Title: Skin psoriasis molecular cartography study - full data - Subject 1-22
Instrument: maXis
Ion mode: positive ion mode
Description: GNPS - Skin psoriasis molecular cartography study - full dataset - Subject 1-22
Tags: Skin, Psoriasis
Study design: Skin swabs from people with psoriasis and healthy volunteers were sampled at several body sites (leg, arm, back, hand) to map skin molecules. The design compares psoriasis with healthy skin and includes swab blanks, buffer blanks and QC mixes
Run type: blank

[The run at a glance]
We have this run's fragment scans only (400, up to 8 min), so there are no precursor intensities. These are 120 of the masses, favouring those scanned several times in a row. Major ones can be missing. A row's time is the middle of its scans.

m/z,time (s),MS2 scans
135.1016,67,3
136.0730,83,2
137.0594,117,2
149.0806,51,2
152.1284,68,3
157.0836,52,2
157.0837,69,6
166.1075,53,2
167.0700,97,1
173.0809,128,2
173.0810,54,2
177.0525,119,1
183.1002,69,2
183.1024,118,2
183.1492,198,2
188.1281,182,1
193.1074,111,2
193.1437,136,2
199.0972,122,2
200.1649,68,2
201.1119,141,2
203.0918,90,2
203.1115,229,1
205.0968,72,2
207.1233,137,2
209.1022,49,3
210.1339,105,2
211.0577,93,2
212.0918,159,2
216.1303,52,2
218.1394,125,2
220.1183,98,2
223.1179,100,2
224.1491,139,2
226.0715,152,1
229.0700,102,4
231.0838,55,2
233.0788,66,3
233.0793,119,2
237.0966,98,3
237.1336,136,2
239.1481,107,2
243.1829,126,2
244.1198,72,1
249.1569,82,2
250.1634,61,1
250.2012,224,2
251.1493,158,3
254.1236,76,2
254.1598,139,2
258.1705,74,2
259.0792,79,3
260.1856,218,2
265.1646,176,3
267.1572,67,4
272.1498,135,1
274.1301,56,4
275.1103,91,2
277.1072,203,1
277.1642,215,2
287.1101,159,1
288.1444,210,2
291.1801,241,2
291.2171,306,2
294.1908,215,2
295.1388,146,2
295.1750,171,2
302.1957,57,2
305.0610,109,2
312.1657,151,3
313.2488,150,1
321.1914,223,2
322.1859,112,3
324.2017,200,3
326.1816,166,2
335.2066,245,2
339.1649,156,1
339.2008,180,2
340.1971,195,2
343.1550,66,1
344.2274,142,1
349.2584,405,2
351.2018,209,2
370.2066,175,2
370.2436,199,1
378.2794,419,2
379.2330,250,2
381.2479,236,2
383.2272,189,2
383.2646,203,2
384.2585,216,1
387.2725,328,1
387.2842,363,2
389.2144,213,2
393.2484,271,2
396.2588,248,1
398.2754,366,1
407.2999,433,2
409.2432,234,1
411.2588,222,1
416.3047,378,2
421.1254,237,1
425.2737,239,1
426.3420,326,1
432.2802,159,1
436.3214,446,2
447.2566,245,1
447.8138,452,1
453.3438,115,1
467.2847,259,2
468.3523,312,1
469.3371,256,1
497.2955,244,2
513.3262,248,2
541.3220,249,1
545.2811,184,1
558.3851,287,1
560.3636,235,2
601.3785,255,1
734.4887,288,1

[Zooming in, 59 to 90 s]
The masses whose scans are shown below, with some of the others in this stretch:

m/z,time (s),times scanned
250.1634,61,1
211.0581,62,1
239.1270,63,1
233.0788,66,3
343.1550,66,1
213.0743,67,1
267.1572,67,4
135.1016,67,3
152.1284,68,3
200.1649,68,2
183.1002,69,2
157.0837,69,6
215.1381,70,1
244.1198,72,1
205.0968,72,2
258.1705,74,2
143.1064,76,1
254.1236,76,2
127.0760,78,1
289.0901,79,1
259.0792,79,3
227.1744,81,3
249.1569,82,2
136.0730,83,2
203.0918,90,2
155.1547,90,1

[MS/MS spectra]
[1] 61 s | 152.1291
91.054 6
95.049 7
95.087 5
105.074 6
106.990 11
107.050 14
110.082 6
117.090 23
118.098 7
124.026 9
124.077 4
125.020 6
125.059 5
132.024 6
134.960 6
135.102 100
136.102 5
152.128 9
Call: Tentative composition C6H18NO3+. A better scan would help confirm this.
Peaks: 117.090: C6H13O2+ (loss of H2O + NH3); 135.102: C6H15O3+ (loss of NH3); 152.128: precursor

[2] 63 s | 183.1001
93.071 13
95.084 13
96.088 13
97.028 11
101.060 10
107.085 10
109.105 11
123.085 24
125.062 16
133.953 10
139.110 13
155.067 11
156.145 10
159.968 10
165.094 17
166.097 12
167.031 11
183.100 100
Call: Ion formula C10H15O3+; adduct and structure open. A better scan would help confirm this.

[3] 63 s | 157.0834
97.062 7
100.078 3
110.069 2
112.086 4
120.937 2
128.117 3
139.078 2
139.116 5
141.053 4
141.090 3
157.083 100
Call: Tentative composition C6H14NaO3+.

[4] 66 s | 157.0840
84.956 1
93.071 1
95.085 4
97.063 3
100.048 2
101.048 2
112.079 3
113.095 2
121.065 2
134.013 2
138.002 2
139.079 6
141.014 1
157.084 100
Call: Ion formula C6H14NaO3+; adduct and structure open. This ion alone may not settle the call.

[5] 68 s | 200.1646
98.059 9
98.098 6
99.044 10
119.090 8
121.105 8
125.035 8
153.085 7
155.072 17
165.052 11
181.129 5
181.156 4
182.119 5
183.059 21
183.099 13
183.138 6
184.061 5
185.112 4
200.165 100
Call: Tentative composition C11H22NO2+.

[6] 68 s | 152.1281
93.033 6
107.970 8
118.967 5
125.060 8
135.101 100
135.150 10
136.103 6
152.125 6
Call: Tentative composition C6H18NO3+.
Peaks: 135.101: C6H15O3+ (loss of NH3)

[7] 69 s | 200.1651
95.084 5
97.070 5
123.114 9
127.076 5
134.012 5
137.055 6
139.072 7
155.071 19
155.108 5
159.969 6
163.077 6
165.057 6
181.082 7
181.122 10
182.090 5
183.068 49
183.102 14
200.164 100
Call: Tentative composition C11H22NO2+. A better scan would help confirm this.

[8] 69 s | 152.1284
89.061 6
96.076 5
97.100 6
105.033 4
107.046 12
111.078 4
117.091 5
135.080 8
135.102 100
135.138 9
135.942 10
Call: Tentative composition C6H18NO3+.
Peaks: 89.061: C4H9O2+; 117.091: C6H13O2+ (loss of H2O + NH3); 135.102: C6H15O3+ (loss of NH3)

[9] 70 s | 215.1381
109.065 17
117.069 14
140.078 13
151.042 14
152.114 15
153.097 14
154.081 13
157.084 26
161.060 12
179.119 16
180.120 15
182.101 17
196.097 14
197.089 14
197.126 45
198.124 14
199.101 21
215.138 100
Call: Tentative composition C10H19N2O3+.

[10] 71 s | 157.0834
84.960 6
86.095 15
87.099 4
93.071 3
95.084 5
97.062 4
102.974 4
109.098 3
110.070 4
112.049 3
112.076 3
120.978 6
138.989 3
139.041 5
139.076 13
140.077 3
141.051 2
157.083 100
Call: Mass differences fit C2H4O2 to 97.062. Small ions: 112.049 C4H6N3O+.

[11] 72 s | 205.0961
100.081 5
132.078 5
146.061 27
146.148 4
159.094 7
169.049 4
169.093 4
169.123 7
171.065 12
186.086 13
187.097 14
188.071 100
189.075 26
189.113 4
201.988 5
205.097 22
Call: Ion C11H13N2O2+, likely [M+H]+ of C11H12N2O2; structure open. A better scan would help confirm this.
Peaks: 146.061: C9H8NO+ (loss of C2H5NO); 188.071: C11H10NO2+ (loss of NH3); 205.097: precursor
Structure candidates for C11H12N2O2 [M+H]+, most likely first: Tryptophan, NC(Cc1c[nH]c2ccccc12)C(=O)O, p=0.20; 2-(1H-indol-3-ylmethylamino)acetic acid, O=C(O)CNCc1c[nH]c2ccccc12, p=0.03; not listed, p=0.77

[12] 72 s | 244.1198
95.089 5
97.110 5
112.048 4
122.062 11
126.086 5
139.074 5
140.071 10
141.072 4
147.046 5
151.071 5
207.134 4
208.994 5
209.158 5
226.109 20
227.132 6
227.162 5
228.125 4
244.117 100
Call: Mass differences fit H2O to 226.109.

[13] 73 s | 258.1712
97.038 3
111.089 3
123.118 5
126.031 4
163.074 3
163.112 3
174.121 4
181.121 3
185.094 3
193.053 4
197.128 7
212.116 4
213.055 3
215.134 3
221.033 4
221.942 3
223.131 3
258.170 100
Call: Tentative composition C13H24NO4+. A better scan would help confirm this.

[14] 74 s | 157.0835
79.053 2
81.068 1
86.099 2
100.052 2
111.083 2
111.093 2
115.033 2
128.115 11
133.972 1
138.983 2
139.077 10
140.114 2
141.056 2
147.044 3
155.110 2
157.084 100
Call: Ion formula C6H14NaO3+; adduct and structure open. This ion alone may not settle the call.

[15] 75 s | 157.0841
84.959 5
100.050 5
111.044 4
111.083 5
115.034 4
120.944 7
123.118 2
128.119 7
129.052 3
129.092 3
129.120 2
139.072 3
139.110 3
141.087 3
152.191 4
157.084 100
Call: Tentative composition C6H14NaO3+. This ion alone may not settle the call.

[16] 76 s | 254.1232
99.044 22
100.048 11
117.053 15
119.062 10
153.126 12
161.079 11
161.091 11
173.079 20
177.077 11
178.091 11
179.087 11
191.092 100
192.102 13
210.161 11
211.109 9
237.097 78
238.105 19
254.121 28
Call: Mass differences fit NH3 to 237.097. Small ions: 161.091 C6H13N2O3+. Formula candidates: C10H16N5O3+, score 0.46; C9H20NO7+, score 0.22.

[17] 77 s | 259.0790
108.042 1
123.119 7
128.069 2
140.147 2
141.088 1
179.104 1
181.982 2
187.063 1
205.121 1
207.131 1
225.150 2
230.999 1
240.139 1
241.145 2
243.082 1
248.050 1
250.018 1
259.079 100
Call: Unassigned.

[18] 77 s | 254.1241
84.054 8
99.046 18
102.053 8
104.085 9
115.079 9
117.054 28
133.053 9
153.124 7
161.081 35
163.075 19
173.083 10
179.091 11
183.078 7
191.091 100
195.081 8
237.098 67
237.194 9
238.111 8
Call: Mass differences fit NH3 to 237.098, C2H5NO2 to 179.091. Formula candidates: C9H20NO7+, score 0.59. If C9H20NO7+: peaks explained: 237.098 C9H17O7+, 191.091 C8H15O5+, 179.091 C7H15O5+, 161.081 C7H13O4+, 117.054 C5H9O3+.

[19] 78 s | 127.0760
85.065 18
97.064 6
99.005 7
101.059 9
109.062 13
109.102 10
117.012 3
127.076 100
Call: Ion C7H11O2+, likely [M+H]+ of C7H10O2; structure open.

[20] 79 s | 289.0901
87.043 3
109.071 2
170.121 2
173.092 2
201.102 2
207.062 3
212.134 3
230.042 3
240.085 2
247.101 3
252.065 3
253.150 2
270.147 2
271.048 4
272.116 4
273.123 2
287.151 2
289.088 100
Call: Tentative composition C11H14N4NaO4+. This ion alone may not settle the call.

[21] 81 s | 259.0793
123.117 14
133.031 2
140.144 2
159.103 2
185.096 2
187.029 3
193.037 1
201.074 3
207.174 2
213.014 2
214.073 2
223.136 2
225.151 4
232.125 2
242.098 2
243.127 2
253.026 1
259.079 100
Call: Unknown.

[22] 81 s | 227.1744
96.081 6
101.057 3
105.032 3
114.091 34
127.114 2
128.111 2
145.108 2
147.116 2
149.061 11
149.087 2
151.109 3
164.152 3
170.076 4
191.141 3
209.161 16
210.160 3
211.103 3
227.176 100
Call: Tentative composition C12H23N2O2+. A better scan would help confirm this.
Peaks: 96.081: C6H10N+; 114.091: C6H12NO+; 147.116: C11H15+; 227.176: precursor

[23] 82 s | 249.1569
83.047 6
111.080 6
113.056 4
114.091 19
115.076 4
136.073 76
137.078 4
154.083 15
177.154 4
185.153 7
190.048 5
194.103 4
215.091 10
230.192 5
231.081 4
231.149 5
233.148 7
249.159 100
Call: Tentative composition C12H22N2NaO2+.
Peaks: 83.047: C3H8NaO+; 111.080: C7H11O+; 113.056: C4H10NaO2+; 114.091: C6H12NO+; 115.076: C6H11O2+; 136.073: C6H11NNaO+; 154.083: C6H13NNaO2+ (loss of C6H9N); 185.153: C11H21O2+ (loss of CHN2Na); 249.159: precursor

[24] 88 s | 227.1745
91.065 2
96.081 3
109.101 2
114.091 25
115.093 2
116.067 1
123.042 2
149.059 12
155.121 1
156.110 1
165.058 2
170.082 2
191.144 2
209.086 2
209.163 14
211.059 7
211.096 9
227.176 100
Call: Tentative composition C12H23N2O2+.
Peaks: 96.081: C6H10N+; 109.101: C8H13+; 114.091: C6H12NO+; 209.163: C12H21N2O+ (loss of H2O); 227.176: precursor

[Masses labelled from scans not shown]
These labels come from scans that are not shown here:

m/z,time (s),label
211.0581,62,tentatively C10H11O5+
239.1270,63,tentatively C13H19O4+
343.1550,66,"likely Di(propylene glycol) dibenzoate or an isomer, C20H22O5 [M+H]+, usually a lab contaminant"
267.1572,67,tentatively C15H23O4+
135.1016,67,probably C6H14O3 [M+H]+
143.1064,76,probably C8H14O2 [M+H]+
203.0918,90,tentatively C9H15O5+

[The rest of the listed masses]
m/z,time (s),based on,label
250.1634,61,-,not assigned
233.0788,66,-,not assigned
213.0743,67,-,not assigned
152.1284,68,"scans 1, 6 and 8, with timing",probably [M+NH4]+ of the molecule that gives 135.1016 (C6H14O3)
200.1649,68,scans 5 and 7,tentatively C11H22NO2+
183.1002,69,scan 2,probably C10H15O3+
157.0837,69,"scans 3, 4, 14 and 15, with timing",probably [M+Na]+ of the molecule that gives 135.1016 (C6H14O3)
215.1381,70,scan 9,tentatively C10H19N2O3+
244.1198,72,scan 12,not assigned
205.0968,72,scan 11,probably C11H12N2O2 [M+H]+
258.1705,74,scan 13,tentatively C13H24NO4+
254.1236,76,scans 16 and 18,not assigned
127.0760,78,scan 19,probably C7H10O2 [M+H]+
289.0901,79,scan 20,tentatively C11H14N4NaO4+
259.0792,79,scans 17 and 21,not assigned
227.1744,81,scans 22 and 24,tentatively C12H23N2O2+
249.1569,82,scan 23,tentatively C12H22N2NaO2+
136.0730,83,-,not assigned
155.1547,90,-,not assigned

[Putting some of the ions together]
- At 67 s, 3 masses probably come from one molecule, C6H14O3: 135.1016 [M+H]+, 157.0837 [M+Na]+ and 152.1284 [M+NH4]+.